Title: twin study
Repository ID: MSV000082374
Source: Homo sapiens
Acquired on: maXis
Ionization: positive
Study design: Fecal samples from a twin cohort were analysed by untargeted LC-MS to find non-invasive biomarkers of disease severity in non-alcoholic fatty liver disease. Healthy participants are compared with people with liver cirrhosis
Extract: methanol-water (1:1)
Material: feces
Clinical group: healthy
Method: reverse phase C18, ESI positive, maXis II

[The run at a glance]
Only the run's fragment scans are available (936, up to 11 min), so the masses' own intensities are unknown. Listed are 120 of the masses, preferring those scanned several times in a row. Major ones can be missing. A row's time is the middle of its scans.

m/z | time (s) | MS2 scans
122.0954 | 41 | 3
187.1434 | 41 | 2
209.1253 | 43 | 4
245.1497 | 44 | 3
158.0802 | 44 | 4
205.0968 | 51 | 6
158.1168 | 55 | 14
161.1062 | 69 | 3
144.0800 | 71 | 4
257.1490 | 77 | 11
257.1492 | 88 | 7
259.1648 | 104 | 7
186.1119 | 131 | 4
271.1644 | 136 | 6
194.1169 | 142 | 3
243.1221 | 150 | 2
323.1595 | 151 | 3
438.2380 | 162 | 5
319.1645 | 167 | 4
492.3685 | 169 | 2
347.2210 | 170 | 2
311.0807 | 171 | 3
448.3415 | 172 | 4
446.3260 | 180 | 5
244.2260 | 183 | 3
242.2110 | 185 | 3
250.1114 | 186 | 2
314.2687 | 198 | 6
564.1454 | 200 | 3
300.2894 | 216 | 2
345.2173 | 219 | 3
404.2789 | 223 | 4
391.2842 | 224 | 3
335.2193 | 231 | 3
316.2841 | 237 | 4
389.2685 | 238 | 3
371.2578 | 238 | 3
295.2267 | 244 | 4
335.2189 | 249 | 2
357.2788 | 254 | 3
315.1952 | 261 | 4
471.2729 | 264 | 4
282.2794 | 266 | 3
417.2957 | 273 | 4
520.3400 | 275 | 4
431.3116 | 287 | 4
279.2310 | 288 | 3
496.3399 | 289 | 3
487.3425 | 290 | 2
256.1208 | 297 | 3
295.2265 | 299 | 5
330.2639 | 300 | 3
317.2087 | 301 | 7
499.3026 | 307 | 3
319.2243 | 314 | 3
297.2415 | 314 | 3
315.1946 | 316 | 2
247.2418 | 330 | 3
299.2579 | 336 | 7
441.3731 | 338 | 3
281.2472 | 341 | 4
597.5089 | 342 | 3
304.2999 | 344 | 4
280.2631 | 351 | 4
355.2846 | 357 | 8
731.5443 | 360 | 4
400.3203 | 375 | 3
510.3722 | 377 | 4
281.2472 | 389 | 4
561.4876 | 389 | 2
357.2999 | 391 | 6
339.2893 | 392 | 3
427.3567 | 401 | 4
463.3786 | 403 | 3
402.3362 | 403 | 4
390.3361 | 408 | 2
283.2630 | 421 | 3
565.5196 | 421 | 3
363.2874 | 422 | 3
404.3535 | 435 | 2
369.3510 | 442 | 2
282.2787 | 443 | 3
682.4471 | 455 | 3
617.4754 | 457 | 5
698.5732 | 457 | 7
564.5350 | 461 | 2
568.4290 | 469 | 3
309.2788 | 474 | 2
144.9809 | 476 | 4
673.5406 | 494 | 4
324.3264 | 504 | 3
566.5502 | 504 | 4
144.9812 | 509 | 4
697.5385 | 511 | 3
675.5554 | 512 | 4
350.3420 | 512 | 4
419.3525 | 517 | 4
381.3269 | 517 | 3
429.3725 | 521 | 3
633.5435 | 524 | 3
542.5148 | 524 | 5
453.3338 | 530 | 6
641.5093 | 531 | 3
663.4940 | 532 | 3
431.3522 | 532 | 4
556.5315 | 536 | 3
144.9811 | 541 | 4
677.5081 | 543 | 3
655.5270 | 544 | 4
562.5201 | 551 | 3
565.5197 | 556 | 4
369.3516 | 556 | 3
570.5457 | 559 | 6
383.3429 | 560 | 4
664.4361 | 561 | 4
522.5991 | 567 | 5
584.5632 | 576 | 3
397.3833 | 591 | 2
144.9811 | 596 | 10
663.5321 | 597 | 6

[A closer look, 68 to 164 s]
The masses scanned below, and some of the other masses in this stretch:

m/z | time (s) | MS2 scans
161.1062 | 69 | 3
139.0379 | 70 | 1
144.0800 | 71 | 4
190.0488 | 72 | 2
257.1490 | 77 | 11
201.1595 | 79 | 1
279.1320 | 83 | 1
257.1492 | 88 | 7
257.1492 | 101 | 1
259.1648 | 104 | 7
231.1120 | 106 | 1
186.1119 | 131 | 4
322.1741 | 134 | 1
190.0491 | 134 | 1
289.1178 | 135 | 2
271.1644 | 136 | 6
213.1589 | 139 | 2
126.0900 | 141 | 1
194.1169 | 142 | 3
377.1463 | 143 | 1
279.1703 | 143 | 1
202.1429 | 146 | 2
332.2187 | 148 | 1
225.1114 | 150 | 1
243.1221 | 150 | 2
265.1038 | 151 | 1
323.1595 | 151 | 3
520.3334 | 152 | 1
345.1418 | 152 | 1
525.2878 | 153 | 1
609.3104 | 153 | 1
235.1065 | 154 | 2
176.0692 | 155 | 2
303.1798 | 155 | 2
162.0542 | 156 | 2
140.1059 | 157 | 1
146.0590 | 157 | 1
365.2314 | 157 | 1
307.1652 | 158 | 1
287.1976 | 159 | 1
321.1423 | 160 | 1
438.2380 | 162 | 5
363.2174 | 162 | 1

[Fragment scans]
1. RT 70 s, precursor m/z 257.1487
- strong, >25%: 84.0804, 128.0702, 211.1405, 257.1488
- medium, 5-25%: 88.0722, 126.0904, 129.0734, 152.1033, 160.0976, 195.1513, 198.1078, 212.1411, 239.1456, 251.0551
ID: C12H21N2O4+; most likely C12H20N2O4 as [M+H]+. No structure assigned.

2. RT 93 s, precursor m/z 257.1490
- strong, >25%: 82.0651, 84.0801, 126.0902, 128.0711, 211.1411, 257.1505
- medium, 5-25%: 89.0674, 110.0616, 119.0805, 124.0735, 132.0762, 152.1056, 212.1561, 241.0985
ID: C12H21N2O4+; most likely C12H20N2O4 as [M+H]+. No structure assigned. Likely class: Carboxylic acids and derivatives.
Annotated peaks:
  82.0651 = C5H8N+
  84.0801 = C5H10N+
  119.0805 = C4H11N2O2+
  126.0902 = C7H12NO+
  152.1056 = C9H14NO+
  257.1505 = precursor

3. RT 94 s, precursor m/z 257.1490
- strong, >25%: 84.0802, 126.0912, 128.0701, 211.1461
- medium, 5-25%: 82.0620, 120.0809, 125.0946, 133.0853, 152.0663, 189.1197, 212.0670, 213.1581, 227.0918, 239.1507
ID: C12H21N2O4+; most likely C12H20N2O4 as [M+H]+. No structure assigned. Likely class: Carboxylic acids and derivatives.
Annotated peaks:
  84.0802 = C5H10N+
  120.0809 = C8H10N+
  125.0946 = C8H13O+
  126.0912 = C7H12NO+
  128.0701 = C6H10NO2+
  133.0853 = C6H13O3+
  213.1581 = C11H21N2O2+

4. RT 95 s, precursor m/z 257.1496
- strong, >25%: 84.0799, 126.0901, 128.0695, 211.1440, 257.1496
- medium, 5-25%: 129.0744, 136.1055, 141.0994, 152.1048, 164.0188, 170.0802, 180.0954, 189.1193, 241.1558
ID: C12H21N2O4+; most likely C12H20N2O4 as [M+H]+. No structure assigned. Likely class: Carboxylic acids and derivatives.
Annotated peaks:
  84.0799 = C5H10N+
  126.0901 = C7H12NO+
  128.0695 = C6H10NO2+
  170.0802 = C8H12NO3+
  211.1440 = C11H19N2O2+
  257.1496 = precursor

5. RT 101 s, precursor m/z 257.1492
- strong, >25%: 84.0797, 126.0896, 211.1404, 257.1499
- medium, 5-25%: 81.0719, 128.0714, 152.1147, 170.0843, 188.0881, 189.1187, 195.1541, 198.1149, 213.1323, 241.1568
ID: Best ion formula, uncertain: C12H21N2O4+.

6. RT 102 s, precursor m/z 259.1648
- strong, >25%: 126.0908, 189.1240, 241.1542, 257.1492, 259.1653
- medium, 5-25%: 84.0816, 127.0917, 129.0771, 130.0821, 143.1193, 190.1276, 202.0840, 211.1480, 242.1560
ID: C12H23N2O4+; most likely C12H22N2O4 as [M+H]+. No structure assigned.

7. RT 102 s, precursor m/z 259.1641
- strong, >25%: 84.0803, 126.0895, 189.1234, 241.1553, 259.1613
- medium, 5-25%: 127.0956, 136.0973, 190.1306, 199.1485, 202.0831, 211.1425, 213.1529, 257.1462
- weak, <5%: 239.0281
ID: Best ion formula, uncertain: C12H23N2O4+. This scan alone may not settle the call.

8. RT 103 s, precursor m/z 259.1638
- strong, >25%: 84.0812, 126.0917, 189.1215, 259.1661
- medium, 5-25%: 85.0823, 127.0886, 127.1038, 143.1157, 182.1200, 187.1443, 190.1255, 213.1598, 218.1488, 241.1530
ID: Mass differences fit H2O to 241.1530. Fragments with one fitting formula: 84.0812 C5H10N+. Commonly read as 84.0812 (lysine or pipecolate immonium), though other structures fit. No confident formula. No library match.

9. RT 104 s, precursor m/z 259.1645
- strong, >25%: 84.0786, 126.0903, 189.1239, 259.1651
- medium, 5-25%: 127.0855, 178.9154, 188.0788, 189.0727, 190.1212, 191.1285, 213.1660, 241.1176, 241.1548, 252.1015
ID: C12H23N2O4+; most likely C12H22N2O4 as [M+H]+. No structure assigned.

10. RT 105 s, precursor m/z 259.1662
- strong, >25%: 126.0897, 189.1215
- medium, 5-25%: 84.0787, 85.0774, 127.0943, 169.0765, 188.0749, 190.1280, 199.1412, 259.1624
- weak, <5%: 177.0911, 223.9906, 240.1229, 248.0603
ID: Best ion formula, uncertain: C12H23N2O4+. This scan alone may not settle the call. Much of the strong signal is not assigned to this ion.

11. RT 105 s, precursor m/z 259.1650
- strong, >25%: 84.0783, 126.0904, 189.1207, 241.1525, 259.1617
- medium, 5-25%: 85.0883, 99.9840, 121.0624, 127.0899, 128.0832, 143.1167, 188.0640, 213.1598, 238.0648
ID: C12H23N2O4+; most likely C12H22N2O4 as [M+H]+. No structure assigned. This scan alone may not settle the call.
Annotated peaks:
  126.0904 = C7H12NO+
  143.1167 = C7H15N2O+
  213.1598 = C11H21N2O2+
  241.1525 = C12H21N2O3+
  259.1617 = precursor

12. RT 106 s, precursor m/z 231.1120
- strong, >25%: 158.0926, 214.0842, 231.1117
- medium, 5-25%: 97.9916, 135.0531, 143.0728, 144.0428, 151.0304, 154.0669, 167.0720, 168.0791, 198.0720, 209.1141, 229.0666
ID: Ion formula C13H15N2O2+; adduct and structure open.
Annotated peaks:
  143.0728 = C10H9N+•
  144.0428 = C9H6NO+
  167.0720 = C12H9N+•
  168.0791 = C12H10N+
  214.0842 = C13H12NO2+
  231.1117 = precursor
Possible structures for C13H14N2O2 [M+H]+ (probability):
  Tetrahydroharman-3-carboxylic acid, CC1NC(C(=O)O)Cc2c1[nH]c1ccccc21: 13%
  other: 87%

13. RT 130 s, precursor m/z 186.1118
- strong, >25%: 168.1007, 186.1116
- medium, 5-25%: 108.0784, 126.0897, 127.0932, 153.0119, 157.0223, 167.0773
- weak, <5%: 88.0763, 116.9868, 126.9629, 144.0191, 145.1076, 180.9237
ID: C9H16NO3+; most likely C9H15NO3 as [M+H]+. No structure assigned.

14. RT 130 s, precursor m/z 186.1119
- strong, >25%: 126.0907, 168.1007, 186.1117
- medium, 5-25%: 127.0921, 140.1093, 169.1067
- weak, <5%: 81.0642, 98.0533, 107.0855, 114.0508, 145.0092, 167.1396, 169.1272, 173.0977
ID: C9H16NO3+; most likely C9H15NO3 as [M+H]+. No structure assigned.
Annotated peaks:
  107.0855 = C8H11+
  126.0907 = C7H12NO+
  168.1007 = C9H14NO2+
  186.1117 = precursor
Possible structures for C9H15NO3 [M+H]+ (probability):
  Ecgonine, CN1C2CCC1C(C(=O)O)C(O)C2: 19%
  other: 81%

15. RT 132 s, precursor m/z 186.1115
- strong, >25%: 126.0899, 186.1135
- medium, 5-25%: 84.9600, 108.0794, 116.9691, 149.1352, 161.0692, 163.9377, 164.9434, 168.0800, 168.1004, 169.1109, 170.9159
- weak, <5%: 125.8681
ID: Mass differences fit H2O to 168.1004, C2H4O2 to 126.0899. No confident formula. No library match.

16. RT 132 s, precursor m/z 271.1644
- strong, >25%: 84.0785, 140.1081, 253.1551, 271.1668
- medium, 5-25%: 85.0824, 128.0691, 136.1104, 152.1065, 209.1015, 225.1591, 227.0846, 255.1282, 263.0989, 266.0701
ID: Mass differences fit CH2O2 to 225.1591. Fragments with one fitting formula: 152.1065 C9H14NO+. No confident formula. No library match.

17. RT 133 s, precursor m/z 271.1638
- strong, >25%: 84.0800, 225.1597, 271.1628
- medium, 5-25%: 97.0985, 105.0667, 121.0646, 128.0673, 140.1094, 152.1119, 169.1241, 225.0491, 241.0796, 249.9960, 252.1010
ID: Fragments with one fitting formula: 121.0646 C8H9O+, 84.0800 C5H10N+. Commonly read as 84.0800 (lysine or pipecolate immonium), though other structures fit. Formula candidates: C13H23N2O4+, score 0.11. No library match.

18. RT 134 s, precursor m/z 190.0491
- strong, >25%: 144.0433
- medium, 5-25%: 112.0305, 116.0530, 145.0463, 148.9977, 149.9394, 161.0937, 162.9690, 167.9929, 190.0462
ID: Tentatively Kynurenic acid, O=C(O)c1cc(=O)c2ccccc2[nH]1 (C10H7NO3, [M+H]+).
Annotated peaks:
  144.0433 = C9H6NO+
Possible structures for C10H7NO3 [M+H]+ (probability):
  Kynurenic acid, O=C(O)c1cc(=O)c2ccccc2[nH]1: 52%
  other: 48%

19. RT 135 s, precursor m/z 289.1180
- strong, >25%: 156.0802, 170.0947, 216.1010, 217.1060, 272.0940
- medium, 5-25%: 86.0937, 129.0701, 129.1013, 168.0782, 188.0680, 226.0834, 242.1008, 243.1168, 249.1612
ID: Fragments with one fitting formula: 170.0947 C12H12N+, 156.0802 C11H10N+, 129.0701 C10H9+. No confident formula. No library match.

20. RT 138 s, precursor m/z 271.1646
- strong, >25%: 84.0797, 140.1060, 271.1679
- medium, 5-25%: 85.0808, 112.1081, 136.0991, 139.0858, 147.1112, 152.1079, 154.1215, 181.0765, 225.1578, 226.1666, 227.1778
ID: Best ion formula, uncertain: C13H23N2O4+.
Annotated peaks:
  84.0797 = C5H10N+
  139.0858 = C7H11N2O+
  140.1060 = C8H14NO+
  147.1112 = C6H15N2O2+
  154.1215 = C9H16NO+
  225.1578 = C12H21N2O2+

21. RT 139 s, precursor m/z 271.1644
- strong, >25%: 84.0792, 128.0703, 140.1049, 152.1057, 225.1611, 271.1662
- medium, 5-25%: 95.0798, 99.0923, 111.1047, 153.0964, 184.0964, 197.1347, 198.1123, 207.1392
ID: Best ion formula, uncertain: C13H23N2O4+.

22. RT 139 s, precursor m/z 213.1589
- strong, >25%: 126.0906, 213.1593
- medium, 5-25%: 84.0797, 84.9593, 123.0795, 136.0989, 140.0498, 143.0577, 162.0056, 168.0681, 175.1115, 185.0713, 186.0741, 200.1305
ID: Best ion formula, uncertain: C11H21N2O2+.
Annotated peaks:
  84.0797 = C5H10N+
  123.0795 = C8H11O+
  126.0906 = C7H12NO+
  136.0989 = C8H12N2+•
  213.1593 = precursor

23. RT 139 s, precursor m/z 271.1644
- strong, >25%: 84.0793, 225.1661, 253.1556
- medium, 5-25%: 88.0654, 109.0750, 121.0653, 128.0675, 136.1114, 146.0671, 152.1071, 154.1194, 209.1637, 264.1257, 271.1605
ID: Fragments with one fitting formula: 136.1114 C9H14N+, 109.0750 C6H9N2+. No confident formula. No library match.

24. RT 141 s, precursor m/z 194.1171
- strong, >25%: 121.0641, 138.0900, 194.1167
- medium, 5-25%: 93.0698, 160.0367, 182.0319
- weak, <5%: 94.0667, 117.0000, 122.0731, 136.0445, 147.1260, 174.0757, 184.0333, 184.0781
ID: C11H16NO2+; most likely C11H15NO2 as [M+H]+. No structure assigned. This scan alone may not settle the call.
Annotated peaks:
  93.0698 = C7H9+
  121.0641 = C8H9O+
  138.0900 = C8H12NO+
  194.1167 = precursor

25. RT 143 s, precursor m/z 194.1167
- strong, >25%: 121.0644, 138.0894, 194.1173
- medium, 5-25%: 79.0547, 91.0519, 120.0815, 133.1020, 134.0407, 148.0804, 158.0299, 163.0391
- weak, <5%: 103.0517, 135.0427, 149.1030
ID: Ion formula C11H16NO2+; adduct and structure open.

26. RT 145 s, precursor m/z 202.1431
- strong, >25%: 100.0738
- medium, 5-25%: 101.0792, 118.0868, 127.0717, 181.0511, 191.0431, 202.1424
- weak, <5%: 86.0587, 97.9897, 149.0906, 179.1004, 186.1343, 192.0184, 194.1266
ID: Ion formula C10H20NO3+; adduct and structure open. Much of the strong signal is not assigned to this ion.

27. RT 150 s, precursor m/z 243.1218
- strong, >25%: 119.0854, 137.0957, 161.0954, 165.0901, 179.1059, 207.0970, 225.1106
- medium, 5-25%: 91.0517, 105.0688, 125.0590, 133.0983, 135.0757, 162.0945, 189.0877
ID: C12H19O5+; most likely C12H18O5 as [M+H]+. No structure assigned.
Annotated peaks:
  105.0688 = C8H9+
  119.0854 = C9H11+
  125.0590 = C7H9O2+
  137.0957 = C9H13O+
  161.0954 = C11H13O+
  165.0901 = C10H13O2+
  179.1059 = C11H15O2+
  225.1106 = C12H17O4+

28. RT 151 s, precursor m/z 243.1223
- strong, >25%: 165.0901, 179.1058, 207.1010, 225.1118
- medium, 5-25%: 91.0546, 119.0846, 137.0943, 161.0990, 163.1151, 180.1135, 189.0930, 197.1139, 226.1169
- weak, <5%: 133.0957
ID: C12H19O5+; most likely C12H18O5 as [M+H]+. No structure assigned.
Annotated peaks:
  91.0546 = C7H7+
  119.0846 = C9H11+
  165.0901 = C10H13O2+
  179.1058 = C11H15O2+
  180.1135 = C11H16O2+•
  207.1010 = C12H15O3+
  225.1118 = C12H17O4+
Possible structures for C12H18O5 [M+H]+ (probability):
  O=C(O)CCC12CCCCC1(O)OC(=O)CC2: 10%
  O=C(O)CCC1(CCC(=O)O)CCCCC1=O: 9%
  O=C(O)CCCCC1C(=O)CCC1CC(=O)O (in silico): 7%
  CC1CCC(CC(=O)O)C(CCC(=O)O)C1=O: 5%
  3-[3-(2-carboxyethyl)-2-oxocyclohexyl]propanoic acid, O=C(O)CCC1CCCC(CCC(=O)O)C1=O: 4%
  other: 65%

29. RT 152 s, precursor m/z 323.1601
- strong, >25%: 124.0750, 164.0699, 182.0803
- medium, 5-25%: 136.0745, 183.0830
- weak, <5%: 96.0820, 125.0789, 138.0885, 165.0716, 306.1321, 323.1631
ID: Best ion formula, uncertain: C16H23N2O5+.
Annotated peaks:
  124.0750 = C7H10NO+
  136.0745 = C8H10NO+
  164.0699 = C9H10NO2+
  182.0803 = C9H12NO3+

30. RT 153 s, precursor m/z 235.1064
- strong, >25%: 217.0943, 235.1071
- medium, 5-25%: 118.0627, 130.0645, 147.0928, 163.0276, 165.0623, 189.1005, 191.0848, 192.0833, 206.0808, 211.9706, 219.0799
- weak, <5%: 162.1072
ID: Ion formula C12H15N2O3+; adduct and structure open. This scan alone may not settle the call.

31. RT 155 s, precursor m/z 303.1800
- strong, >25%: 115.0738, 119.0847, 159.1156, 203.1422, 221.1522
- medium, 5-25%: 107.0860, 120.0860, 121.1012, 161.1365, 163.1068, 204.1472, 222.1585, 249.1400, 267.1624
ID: Best ion formula, uncertain: C15H27O6+. This scan alone may not settle the call.
Annotated peaks:
  115.0738 = C6H11O2+
  119.0847 = C9H11+
  121.1012 = C9H13+
  159.1156 = C12H15+
  203.1422 = C14H19O+
  221.1522 = C14H21O2+

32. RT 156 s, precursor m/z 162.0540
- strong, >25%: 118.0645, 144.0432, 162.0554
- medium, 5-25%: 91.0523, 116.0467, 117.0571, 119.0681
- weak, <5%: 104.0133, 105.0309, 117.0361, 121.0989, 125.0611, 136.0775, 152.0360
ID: [M+H]+ of C9H7NO2; a weak lead is Indole-3-carboxylic acid, O=C(O)c1c[nH]c2ccccc12 or something close to it. This scan alone may not settle the call.
Annotated peaks:
  118.0645 = C8H8N+
  144.0432 = C9H6NO+
  162.0554 = precursor
Possible structures for C9H7NO2 [M+H]+ (probability):
  Indole-3-carboxylic acid, O=C(O)c1c[nH]c2ccccc12: 43%
  other: 57%

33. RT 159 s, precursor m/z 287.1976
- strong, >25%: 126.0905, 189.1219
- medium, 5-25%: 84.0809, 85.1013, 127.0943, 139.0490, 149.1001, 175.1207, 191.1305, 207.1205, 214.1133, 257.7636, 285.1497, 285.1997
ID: Fragments with one fitting formula: 85.1013 C6H13+, 84.0809 C5H10N+. Commonly read as 84.0809 (lysine or pipecolate immonium), though other structures fit. Formula candidates: C14H27N2O4+, score 0.33. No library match.

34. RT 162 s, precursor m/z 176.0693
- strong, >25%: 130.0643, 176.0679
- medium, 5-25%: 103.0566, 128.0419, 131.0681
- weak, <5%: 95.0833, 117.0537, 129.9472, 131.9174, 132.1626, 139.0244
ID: C10H10NO2+; most likely C10H9NO2 as [M+H]+. No structure assigned. This scan alone may not settle the call.
Annotated peaks:
  130.0643 = C9H8N+
  176.0679 = precursor

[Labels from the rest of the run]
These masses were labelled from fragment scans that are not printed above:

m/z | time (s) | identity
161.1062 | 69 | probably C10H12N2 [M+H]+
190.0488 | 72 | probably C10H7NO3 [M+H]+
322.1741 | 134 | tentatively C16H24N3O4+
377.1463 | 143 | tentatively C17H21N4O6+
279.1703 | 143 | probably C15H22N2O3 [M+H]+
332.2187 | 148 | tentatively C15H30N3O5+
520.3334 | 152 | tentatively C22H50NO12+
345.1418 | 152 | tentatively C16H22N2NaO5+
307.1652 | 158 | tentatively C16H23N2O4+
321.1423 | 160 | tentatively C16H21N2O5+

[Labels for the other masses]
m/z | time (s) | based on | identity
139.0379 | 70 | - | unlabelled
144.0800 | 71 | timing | probably [M+H-NH3]+ of the molecule that gives 161.1062 (C10H12N2)
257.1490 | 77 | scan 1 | probably C12H20N2O4 [M+H]+
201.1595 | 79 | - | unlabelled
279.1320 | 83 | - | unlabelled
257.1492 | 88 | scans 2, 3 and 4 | probably C12H20N2O4 [M+H]+
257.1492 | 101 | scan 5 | tentatively C12H21N2O4+
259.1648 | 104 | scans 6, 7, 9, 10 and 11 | probably C12H22N2O4 [M+H]+
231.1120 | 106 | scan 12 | C13H15N2O2+
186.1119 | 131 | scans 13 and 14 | probably C9H15NO3 [M+H]+
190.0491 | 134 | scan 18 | tentatively Kynurenic acid, C10H7NO3 [M+H]+
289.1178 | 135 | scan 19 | unlabelled
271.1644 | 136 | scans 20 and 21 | tentatively C13H23N2O4+
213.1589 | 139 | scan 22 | tentatively C11H21N2O2+
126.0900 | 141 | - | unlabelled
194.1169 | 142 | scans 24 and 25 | probably C11H15NO2 [M+H]+
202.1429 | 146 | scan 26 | probably C10H20NO3+ (the spectrum may be mixed)
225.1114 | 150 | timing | probably [M+H-H2O]+ of the molecule that gives 243.1221 (C12H18O5)
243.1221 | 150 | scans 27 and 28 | probably C12H18O5 [M+H]+
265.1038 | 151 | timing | probably [M+Na]+ of the molecule that gives 243.1221 (C12H18O5)
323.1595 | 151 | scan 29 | tentatively C16H23N2O5+
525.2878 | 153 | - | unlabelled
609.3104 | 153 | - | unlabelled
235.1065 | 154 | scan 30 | probably C12H15N2O3+
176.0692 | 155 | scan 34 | probably C10H9NO2 [M+H]+
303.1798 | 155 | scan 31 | tentatively C15H27O6+
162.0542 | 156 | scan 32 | tentatively Indole-3-carboxylic acid or an isomer, C9H7NO2 [M+H]+
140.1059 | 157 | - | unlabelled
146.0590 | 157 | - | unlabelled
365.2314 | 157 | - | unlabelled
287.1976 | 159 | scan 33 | unlabelled
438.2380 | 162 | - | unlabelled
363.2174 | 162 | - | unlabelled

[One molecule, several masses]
- At 69 s, 2 masses probably come from one molecule, C10H12N2: 161.1062 [M+H]+ and 144.0800 [M+H-NH3]+.
- At 150 s, 3 masses probably come from one molecule, C12H18O5: 243.1221 [M+H]+, 265.1038 [M+Na]+ and 225.1114 [M+H-H2O]+.